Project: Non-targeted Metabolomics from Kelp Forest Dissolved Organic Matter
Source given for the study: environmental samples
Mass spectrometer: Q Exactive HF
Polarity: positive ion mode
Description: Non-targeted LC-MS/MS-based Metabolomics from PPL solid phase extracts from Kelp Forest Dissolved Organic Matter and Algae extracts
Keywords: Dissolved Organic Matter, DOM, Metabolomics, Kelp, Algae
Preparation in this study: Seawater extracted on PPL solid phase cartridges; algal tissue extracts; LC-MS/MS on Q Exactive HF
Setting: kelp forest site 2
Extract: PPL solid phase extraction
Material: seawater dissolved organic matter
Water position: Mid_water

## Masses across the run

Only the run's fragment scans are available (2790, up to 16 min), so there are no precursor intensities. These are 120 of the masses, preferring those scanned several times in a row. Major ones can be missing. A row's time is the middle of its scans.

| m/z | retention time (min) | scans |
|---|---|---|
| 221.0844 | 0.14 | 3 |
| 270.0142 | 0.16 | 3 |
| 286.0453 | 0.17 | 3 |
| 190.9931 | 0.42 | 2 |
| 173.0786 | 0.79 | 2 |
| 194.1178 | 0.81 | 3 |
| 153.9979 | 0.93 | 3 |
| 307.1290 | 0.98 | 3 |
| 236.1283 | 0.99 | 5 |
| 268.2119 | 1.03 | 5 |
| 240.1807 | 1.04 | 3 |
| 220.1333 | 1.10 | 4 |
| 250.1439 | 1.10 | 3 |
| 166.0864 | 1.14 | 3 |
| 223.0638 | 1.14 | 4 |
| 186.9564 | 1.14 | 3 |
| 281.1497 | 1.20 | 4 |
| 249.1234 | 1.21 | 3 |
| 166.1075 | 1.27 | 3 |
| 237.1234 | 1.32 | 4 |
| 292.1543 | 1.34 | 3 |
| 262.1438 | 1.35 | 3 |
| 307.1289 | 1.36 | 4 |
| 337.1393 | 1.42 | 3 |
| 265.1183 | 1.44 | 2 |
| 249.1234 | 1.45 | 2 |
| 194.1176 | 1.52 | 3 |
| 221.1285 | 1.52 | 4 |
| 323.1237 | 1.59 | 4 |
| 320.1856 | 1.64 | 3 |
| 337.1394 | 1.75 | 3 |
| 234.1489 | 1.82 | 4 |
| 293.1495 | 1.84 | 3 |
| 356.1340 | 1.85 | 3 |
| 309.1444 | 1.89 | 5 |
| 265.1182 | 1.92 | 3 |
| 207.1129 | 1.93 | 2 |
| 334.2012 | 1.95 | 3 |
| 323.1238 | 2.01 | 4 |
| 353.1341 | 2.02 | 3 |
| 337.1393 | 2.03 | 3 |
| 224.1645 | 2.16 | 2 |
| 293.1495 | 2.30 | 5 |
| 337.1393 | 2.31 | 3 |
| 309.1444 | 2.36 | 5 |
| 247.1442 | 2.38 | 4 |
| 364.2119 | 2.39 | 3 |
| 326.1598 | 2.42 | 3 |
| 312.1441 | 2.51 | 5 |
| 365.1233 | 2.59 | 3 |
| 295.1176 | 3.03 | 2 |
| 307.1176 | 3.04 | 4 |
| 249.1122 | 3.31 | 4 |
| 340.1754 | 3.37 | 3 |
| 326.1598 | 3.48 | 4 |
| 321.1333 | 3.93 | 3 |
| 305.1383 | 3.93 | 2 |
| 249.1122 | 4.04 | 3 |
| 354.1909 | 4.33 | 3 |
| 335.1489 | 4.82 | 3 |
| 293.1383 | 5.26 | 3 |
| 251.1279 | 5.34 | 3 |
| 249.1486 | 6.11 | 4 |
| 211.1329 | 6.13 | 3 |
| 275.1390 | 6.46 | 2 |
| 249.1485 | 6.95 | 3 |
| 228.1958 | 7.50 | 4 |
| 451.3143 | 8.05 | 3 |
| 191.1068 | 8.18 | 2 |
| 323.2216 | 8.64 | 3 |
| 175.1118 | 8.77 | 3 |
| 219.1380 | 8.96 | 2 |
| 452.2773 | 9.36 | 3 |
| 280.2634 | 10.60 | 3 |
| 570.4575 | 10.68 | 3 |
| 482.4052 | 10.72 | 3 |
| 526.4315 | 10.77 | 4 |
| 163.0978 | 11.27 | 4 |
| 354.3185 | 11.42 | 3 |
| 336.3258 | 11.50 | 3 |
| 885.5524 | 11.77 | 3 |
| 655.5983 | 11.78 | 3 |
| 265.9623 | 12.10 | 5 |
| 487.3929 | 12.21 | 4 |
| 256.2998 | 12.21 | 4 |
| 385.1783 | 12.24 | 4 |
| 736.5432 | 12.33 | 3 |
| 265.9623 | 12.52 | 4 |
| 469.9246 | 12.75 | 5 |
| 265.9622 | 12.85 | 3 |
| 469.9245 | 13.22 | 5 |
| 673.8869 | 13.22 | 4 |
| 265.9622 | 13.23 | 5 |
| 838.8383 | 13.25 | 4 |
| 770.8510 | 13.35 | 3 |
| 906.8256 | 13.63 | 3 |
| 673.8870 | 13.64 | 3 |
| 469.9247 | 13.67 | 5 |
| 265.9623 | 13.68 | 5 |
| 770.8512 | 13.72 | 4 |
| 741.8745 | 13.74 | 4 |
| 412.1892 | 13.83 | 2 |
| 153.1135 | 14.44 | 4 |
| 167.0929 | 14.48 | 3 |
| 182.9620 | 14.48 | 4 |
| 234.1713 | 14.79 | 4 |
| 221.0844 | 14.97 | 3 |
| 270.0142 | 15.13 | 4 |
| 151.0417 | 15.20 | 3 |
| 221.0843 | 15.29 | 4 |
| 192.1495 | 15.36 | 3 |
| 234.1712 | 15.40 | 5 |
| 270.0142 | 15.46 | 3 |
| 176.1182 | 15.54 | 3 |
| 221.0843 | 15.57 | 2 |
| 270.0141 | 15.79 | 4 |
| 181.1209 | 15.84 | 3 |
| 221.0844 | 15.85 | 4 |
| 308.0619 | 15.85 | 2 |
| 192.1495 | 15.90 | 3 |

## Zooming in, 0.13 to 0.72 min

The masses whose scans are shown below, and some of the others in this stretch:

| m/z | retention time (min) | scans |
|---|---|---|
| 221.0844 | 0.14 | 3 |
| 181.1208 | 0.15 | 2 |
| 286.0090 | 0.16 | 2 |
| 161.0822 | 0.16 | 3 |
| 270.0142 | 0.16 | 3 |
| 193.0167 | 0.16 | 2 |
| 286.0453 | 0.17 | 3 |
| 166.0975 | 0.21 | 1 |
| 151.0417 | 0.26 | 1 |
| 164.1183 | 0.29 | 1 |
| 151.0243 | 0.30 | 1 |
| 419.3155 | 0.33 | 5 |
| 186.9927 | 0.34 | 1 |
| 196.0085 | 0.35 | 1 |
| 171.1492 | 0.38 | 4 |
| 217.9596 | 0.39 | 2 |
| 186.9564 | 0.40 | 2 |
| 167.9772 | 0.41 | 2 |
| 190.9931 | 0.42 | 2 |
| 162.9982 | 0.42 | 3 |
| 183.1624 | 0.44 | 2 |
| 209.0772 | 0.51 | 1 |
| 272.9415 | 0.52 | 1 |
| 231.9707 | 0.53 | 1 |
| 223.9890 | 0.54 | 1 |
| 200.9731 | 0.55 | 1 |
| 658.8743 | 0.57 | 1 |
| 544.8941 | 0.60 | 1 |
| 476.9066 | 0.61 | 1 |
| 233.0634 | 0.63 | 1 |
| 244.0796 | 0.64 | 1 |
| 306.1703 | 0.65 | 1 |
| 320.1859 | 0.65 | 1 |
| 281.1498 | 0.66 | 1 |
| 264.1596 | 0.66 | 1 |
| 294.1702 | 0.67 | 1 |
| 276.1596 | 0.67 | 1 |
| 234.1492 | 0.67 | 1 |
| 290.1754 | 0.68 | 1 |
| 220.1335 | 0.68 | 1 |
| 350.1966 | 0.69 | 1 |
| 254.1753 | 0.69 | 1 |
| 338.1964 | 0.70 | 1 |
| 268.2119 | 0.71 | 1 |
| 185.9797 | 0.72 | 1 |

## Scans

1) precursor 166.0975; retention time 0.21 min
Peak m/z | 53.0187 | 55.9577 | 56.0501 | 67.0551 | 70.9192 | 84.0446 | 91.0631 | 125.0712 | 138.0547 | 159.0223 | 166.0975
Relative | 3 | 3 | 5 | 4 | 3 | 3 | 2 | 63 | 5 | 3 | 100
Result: Composition C8H12N3O+; not identified further.
Peaks: 56.0501 C3H6N+; 67.0551 C5H7+ (C3H5N3O lost); 84.0446 C4H6NO+ (C4H6N2 lost); 125.0712 C6H9N2O+ (C2H3N lost); 166.0975 C8H12N3O+ (precursor)

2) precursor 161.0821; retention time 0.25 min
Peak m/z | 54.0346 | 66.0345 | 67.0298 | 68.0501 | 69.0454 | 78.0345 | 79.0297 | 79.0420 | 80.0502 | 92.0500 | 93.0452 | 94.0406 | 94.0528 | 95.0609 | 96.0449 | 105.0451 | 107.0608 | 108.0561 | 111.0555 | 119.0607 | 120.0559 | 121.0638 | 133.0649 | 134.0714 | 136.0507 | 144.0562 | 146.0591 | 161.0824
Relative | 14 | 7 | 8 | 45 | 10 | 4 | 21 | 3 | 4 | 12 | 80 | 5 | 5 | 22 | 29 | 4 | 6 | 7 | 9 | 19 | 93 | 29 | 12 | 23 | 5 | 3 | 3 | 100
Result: Composition C8H9N4+; not identified further.
Peaks: 54.0346 C3H4N+; 66.0345 C4H4N+ (C4H5N3 lost); 67.0298 C3H3N2+ (C5H6N2 lost); 68.0501 C4H6N+ (C4H3N3 lost); 69.0454 C3H5N2+ (C5H4N2 lost); 78.0345 C5H4N+ (C3H5N3 lost); 79.0297 C4H3N2+ (C4H6N2 lost); 92.0500 C6H6N+ (C2H3N3 lost); 93.0452 C5H5N2+ (C3H4N2 lost); 94.0406 C4H4N3+ (C4H5N lost); 95.0609 C5H7N2+ (C3H2N2 lost); 105.0451 C6H5N2+ (C2H4N2 lost); 107.0608 C6H7N2+ (C2H2N2 lost); 108.0561 C5H6N3+ (C3H3N lost); 119.0607 C7H7N2+ (CH2N2 lost); 120.0559 C6H6N3+ (C2H3N lost); 121.0638 C6H7N3+•; 134.0714 C7H8N3+ (HCN lost); 161.0824 C8H9N4+ (precursor)

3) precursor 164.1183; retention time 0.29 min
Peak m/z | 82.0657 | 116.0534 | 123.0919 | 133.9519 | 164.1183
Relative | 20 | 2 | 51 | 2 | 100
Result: Composition C9H14N3+; not identified further.
Peaks: 82.0657 C5H8N+ (C4H6N2 lost); 123.0919 C7H11N2+ (C2H3N lost); 164.1183 C9H14N3+ (precursor)

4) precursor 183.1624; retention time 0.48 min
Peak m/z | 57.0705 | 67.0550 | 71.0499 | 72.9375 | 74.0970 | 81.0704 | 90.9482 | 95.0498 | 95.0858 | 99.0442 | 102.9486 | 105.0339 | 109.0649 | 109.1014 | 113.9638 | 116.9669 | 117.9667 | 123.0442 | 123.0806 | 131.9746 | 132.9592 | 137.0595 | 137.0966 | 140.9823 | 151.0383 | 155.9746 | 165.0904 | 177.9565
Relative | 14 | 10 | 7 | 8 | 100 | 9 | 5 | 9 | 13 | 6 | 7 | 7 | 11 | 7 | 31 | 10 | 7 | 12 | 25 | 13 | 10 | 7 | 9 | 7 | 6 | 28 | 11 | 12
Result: Fragments with one fitting formula: 109.1014 C8H13+, 74.0970 C4H12N+. Formula: undetermined. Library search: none.

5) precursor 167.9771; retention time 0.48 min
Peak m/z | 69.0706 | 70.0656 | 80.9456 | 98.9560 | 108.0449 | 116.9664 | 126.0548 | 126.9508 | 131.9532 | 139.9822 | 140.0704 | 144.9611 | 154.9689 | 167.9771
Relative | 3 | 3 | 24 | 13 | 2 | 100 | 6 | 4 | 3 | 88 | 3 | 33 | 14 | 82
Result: Reads as inorganic or metal-containing ion.

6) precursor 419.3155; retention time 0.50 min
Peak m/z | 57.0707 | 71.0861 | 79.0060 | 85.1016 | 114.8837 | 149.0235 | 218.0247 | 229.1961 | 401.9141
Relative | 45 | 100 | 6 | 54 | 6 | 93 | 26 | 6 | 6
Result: Likely formula C26H42O4 ([M+H]+, ion C26H43O4+). Likely class: Benzene and substituted derivatives.
Peaks: 57.0707 C4H9+; 71.0861 C5H11+; 85.1016 C6H13+; 149.0235 C8H5O3+; 229.1961 C17H25+

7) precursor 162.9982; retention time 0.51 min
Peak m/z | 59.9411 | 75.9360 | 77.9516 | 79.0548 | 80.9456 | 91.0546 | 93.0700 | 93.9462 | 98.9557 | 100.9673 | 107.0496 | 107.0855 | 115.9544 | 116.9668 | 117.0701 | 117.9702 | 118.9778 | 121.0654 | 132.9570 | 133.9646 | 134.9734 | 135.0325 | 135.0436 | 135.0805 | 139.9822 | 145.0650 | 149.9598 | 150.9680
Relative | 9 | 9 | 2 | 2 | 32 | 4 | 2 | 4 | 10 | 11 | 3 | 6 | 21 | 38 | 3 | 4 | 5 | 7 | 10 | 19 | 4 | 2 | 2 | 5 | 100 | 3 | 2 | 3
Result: Reads as inorganic or metal-containing ion. A better scan would help confirm this.

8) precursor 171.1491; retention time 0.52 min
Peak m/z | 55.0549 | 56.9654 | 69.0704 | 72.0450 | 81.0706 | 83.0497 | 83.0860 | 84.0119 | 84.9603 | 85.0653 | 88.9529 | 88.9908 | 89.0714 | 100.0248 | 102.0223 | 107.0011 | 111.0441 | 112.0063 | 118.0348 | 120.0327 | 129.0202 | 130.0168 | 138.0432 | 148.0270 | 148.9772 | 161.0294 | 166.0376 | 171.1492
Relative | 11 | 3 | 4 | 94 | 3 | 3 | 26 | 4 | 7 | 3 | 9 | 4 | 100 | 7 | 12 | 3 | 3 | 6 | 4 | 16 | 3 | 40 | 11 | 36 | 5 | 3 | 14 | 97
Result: Likely formula C9H18N2O ([M+H]+, ion C9H19N2O+).
Possible structures for C9H18N2O [M+H]+ (probability): 3-Cyclohexyl-1,1-dimethylurea, CN(C)C(=O)NC1CCCCC1 0.30; other 0.70
Peaks: 55.0549 C4H7+; 69.0704 C5H9+; 72.0450 C3H6NO+ (C6H13N lost); 83.0860 C6H11+ (C3H8N2O lost); 89.0714 C3H9N2O+ (C6H10 lost); 171.1492 C9H19N2O+ (precursor)

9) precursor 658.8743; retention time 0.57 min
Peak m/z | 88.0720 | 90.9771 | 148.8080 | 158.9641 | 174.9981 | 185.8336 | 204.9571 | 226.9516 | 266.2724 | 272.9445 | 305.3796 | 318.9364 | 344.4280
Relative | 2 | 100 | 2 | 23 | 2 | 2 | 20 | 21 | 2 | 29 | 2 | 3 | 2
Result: Reads as inorganic or metal-containing ion.

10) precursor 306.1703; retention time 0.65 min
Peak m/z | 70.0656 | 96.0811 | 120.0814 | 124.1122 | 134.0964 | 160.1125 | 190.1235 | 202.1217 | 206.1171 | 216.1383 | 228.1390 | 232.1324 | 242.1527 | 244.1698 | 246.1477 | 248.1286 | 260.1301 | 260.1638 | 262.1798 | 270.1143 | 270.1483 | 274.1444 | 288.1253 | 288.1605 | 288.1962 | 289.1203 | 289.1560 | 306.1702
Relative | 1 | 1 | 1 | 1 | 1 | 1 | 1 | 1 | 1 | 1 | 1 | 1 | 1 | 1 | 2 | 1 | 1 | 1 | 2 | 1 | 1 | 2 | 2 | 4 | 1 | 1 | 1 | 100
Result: Composition C17H24NO4+; not identified further.
Peaks: 70.0656 C4H8N+; 96.0811 C6H10N+; 120.0814 C8H10N+; 124.1122 C8H14N+; 134.0964 C9H12N+; 160.1125 C11H14N+; 190.1235 C12H16NO+; 206.1171 C12H16NO2+; 216.1383 C14H18NO+ (C3H6O3 lost); 228.1390 C15H18NO+ (C2H6O3 lost); 244.1698 C16H22NO+ (CH2O3 lost); 248.1286 C14H18NO3+ (C3H6O lost); 274.1444 C16H20NO3+ (CH4O lost); 288.1605 C17H22NO3+ (H2O lost); 306.1702 C17H24NO4+ (precursor)

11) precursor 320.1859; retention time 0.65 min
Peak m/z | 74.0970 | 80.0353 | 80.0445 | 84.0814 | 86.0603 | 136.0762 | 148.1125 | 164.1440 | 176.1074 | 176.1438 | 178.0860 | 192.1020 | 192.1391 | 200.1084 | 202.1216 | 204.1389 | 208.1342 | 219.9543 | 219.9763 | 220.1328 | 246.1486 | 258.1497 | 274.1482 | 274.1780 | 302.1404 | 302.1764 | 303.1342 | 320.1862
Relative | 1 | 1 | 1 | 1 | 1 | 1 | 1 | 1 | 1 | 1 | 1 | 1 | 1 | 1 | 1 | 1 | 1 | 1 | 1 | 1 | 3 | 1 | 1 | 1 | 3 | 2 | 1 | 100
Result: Composition C18H26NO4+; not identified further.
Peaks: 74.0970 C4H12N+; 80.0353 CH6NO3+; 84.0814 C5H10N+; 86.0603 C4H8NO+; 136.0762 C8H10NO+; 148.1125 C10H14N+; 164.1440 C11H18N+; 176.1074 C11H14NO+; 176.1438 C12H18N+; 178.0860 C10H12NO2+; 192.1020 C11H14NO2+; 192.1391 C12H18NO+; 200.1084 C13H14NO+; 204.1389 C13H18NO+; 208.1342 C12H18NO2+; 220.1328 C13H18NO2+; 246.1486 C15H20NO2+ (C3H6O2 lost); 258.1497 C16H20NO2+ (C2H6O2 lost); 302.1764 C18H24NO3+ (H2O lost); 320.1862 C18H26NO4+ (precursor)

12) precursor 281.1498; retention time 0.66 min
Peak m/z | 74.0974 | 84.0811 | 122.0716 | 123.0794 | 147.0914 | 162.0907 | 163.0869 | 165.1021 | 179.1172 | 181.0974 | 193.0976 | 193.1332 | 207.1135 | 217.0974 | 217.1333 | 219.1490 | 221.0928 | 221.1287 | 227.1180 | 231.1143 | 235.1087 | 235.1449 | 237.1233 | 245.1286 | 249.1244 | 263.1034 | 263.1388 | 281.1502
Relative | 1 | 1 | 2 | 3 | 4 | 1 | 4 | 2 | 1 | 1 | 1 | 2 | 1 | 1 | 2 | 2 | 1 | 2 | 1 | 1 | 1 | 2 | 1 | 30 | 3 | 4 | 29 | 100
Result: Composition C14H21N2O4+; not identified further.
Peaks: 147.0914 C9H11N2+; 163.0869 C9H11N2O+; 165.1021 C9H13N2O+; 181.0974 C9H13N2O2+; 193.1332 C11H17N2O+ (C3H4O3 lost); 207.1135 C11H15N2O2+ (C3H6O2 lost); 217.1333 C13H17N2O+ (CH2O2 + H2O lost); 219.1490 C13H19N2O+ (CH2O3 lost); 221.1287 C12H17N2O2+ (C2H4O2 lost); 235.1449 C13H19N2O2+ (CH2O2 lost); 237.1233 C12H17N2O3+ (C2H4O lost); 245.1286 C14H17N2O2+ (2 H2O lost); 249.1244 C13H17N2O3+ (CH4O lost); 263.1388 C14H19N2O3+ (H2O lost); 281.1502 C14H21N2O4+ (precursor)

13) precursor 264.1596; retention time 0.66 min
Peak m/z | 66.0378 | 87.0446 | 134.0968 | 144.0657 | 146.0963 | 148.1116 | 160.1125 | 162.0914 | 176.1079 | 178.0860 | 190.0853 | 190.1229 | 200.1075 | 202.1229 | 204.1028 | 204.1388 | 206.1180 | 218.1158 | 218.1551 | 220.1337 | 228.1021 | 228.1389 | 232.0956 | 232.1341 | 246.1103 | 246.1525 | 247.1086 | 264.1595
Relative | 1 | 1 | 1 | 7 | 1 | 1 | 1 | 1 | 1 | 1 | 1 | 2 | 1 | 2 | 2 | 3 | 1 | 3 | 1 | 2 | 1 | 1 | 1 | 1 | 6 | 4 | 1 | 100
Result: Composition C15H22NO3+; not identified further.
Peaks: 87.0446 C4H7O2+; 134.0968 C9H12N+; 144.0657 C6H10NO3+; 146.0963 C10H12N+; 148.1116 C10H14N+; 160.1125 C11H14N+; 162.0914 C10H12NO+; 176.1079 C11H14NO+ (C4H8O2 lost); 178.0860 C10H12NO2+ (C5H10O lost); 190.1229 C12H16NO+ (C3H6O2 lost); 200.1075 C13H14NO+; 202.1229 C13H16NO+ (C2H6O2 lost); 204.1028 C12H14NO2+ (C3H8O lost); 204.1388 C13H18NO+ (C2H4O2 lost); 206.1180 C12H16NO2+ (C3H6O lost); 218.1551 C14H20NO+ (CH2O2 lost); 220.1337 C13H18NO2+ (C2H4O lost); 228.1389 C15H18NO+ (2 H2O lost); 232.1341 C14H18NO2+ (CH4O lost); 264.1595 C15H22NO3+ (precursor)

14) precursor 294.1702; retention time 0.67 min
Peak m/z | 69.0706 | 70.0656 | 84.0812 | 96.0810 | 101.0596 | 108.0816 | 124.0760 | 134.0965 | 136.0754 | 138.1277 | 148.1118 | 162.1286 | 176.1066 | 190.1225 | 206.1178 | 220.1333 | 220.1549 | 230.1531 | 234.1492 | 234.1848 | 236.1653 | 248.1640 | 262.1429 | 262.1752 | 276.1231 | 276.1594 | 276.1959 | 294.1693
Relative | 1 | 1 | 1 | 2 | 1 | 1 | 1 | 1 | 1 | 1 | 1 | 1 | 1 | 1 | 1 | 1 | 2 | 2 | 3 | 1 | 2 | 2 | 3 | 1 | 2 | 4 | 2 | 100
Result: Composition C16H24NO4+; not identified further.
Peaks: 69.0706 C5H9+; 70.0656 C4H8N+; 84.0812 C5H10N+; 96.0810 C6H10N+; 101.0596 C5H9O2+; 108.0816 C7H10N+; 124.0760 C7H10NO+; 134.0965 C9H12N+; 136.0754 C8H10NO+; 138.1277 C9H16N+; 148.1118 C10H14N+; 162.1286 C11H16N+; 176.1066 C11H14NO+; 190.1225 C12H16NO+; 206.1178 C12H16NO2+ (C4H8O2 lost); 220.1333 C13H18NO2+ (C3H6O2 lost); 234.1492 C14H20NO2+ (C2H4O2 lost); 236.1653 C14H22NO2+ (C2H2O2 lost); 276.1594 C16H22NO3+ (H2O lost); 294.1693 C16H24NO4+ (precursor)

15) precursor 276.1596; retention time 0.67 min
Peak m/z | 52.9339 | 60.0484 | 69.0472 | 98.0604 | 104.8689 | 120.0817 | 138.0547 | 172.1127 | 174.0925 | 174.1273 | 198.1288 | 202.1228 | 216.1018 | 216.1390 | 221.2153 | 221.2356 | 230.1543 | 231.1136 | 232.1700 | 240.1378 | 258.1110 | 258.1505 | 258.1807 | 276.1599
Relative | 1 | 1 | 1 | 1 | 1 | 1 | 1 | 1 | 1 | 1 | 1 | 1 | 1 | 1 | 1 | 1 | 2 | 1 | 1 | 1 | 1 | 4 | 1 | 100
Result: Composition C16H22NO3+; not identified further.
Peaks: 98.0604 C5H8NO+; 120.0817 C8H10N+; 138.0547 C7H8NO2+; 172.1127 C12H14N+; 174.0925 C11H12NO+; 174.1273 C12H16N+; 198.1288 C14H16N+ (C2H6O3 lost); 202.1228 C13H16NO+ (C3H6O2 lost); 216.1018 C13H14NO2+ (C3H8O lost); 216.1390 C14H18NO+ (C2H4O2 lost); 230.1543 C15H20NO+ (CH2O2 lost); 232.1700 C15H22NO+ (CO2 lost); 258.1505 C16H20NO2+ (H2O lost); 276.1599 C16H22NO3+ (precursor)

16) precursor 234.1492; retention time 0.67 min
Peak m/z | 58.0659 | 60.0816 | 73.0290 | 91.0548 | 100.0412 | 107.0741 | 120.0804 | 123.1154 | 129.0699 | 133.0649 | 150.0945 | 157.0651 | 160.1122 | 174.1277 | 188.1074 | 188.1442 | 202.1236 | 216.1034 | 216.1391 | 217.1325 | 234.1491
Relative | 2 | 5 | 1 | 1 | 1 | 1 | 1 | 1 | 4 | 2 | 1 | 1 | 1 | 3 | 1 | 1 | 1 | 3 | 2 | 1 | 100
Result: Composition C14H20NO2+; not identified further.
Peaks: 58.0659 C3H8N+; 60.0816 C3H10N+; 73.0290 C3H5O2+; 91.0548 C7H7+; 107.0741 C7H9N+•; 120.0804 C8H10N+; 129.0699 C10H9+; 133.0649 C9H9O+; 157.0651 C11H9O+; 160.1122 C11H14N+ (C3H6O2 lost); 174.1277 C12H16N+ (C2H4O2 lost); 188.1074 C12H14NO+ (C2H6O lost); 188.1442 C13H18N+ (CH2O2 lost); 202.1236 C13H16NO+ (CH4O lost); 216.1391 C14H18NO+ (H2O lost); 234.1491 C14H20NO2+ (precursor)

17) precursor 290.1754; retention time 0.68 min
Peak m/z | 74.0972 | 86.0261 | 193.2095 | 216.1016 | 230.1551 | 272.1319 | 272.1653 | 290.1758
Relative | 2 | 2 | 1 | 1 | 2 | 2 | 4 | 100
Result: Best ion formula, uncertain: C17H24NO3+.
Peaks: 74.0972 C4H12N+; 216.1016 C13H14NO2+ (C4H10O lost); 230.1551 C15H20NO+ (C2H4O2 lost); 272.1653 C17H22NO2+ (H2O lost); 290.1758 C17H24NO3+ (precursor)

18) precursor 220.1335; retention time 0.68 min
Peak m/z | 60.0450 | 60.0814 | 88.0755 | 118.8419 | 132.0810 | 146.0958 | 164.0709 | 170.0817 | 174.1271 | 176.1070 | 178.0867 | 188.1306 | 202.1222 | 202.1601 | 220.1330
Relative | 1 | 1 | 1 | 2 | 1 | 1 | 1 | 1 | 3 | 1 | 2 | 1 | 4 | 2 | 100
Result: Composition C13H18NO2+; not identified further.
Possible structures for C13H17NO2 [M+H]+ (probability): alminoprofen, C=C(C)CNc1ccc(C(C)C(=O)O)cc1 0.17; other 0.83
Peaks: 60.0450 C2H6NO+; 60.0814 C3H10N+; 88.0755 C4H10NO+; 132.0810 C9H10N+ (C4H8O2 lost); 146.0958 C10H12N+ (C3H6O2 lost); 164.0709 C9H10NO2+ (C4H8 lost); 176.1070 C11H14NO+ (C2H4O lost); 178.0867 C10H12NO2+ (C3H6 lost); 202.1222 C13H16NO+ (H2O lost); 220.1330 C13H18NO2+ (precursor)

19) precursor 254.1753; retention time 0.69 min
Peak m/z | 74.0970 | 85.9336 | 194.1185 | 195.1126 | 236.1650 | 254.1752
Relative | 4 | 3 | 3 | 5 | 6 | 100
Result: Likely formula C14H23NO3 ([M+H]+, ion C14H24NO3+).
Possible structures for C14H23NO3 [M+H]+ (probability): 1-(2,5-dimethoxyphenyl)-2-(propan-2-ylamino)propan-1-ol, COc1ccc(OC)c(C(O)C(C)NC(C)C)c1 0.37; COc1ccc(C(O)CN(C)C)c(OC(C)C)c1 0.15; CCC(C(O)c1ccc(O)c(O)c1)N(C)C(C)C (in silico) 0.03; other 0.45
Peaks: 74.0970 C4H12N+; 194.1185 C11H16NO2+ (C3H8O lost); 236.1650 C14H22NO2+ (H2O lost); 254.1752 C14H24NO3+ (precursor)

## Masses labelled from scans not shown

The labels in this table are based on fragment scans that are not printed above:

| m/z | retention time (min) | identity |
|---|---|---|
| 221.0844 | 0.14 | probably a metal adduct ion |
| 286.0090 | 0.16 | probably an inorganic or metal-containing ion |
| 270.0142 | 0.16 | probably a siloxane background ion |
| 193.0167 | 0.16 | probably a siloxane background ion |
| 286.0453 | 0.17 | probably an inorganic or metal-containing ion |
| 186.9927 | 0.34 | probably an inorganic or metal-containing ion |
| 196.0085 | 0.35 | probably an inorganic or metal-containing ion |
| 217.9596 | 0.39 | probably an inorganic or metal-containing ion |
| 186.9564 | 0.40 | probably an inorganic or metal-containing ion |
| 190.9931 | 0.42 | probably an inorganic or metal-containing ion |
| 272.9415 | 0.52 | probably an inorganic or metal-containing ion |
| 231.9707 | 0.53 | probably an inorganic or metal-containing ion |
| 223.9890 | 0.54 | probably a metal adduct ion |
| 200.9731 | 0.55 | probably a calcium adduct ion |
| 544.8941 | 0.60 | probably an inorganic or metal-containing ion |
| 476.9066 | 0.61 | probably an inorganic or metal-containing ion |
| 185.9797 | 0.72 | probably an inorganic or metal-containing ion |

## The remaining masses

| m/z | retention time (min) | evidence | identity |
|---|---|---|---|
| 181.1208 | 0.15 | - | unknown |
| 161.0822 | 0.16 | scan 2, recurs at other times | C8H9N4+ (perhaps background, or a peak's tail) |
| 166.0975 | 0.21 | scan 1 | C8H12N3O+ |
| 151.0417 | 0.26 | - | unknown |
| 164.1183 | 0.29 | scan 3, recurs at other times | C9H14N3+ (perhaps background, or a peak's tail) |
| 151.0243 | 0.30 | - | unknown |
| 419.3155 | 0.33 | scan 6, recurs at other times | probably C26H42O4 [M+H]+ (perhaps background, or a peak's tail) |
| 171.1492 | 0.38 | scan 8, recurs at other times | probably C9H18N2O [M+H]+ (perhaps background, or a peak's tail) |
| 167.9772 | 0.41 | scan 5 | probably an inorganic or metal-containing ion |
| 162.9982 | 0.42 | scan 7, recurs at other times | probably an inorganic or metal-containing ion (perhaps background, or a peak's tail) |
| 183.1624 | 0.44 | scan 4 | unknown |
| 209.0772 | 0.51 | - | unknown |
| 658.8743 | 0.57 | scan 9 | probably an inorganic or metal-containing ion |
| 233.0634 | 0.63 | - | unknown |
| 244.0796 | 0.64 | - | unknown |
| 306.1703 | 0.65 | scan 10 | C17H24NO4+ |
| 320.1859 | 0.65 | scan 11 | C18H26NO4+ |
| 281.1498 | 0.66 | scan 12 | C14H21N2O4+ |
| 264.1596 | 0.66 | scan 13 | C15H22NO3+ |
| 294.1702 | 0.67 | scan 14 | C16H24NO4+ |
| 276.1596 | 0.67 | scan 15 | C16H22NO3+ |
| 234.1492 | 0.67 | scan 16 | C14H20NO2+ |
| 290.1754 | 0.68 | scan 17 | tentatively C17H24NO3+ |
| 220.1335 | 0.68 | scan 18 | C13H18NO2+ |
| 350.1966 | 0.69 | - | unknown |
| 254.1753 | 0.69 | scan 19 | probably C14H23NO3 [M+H]+ |
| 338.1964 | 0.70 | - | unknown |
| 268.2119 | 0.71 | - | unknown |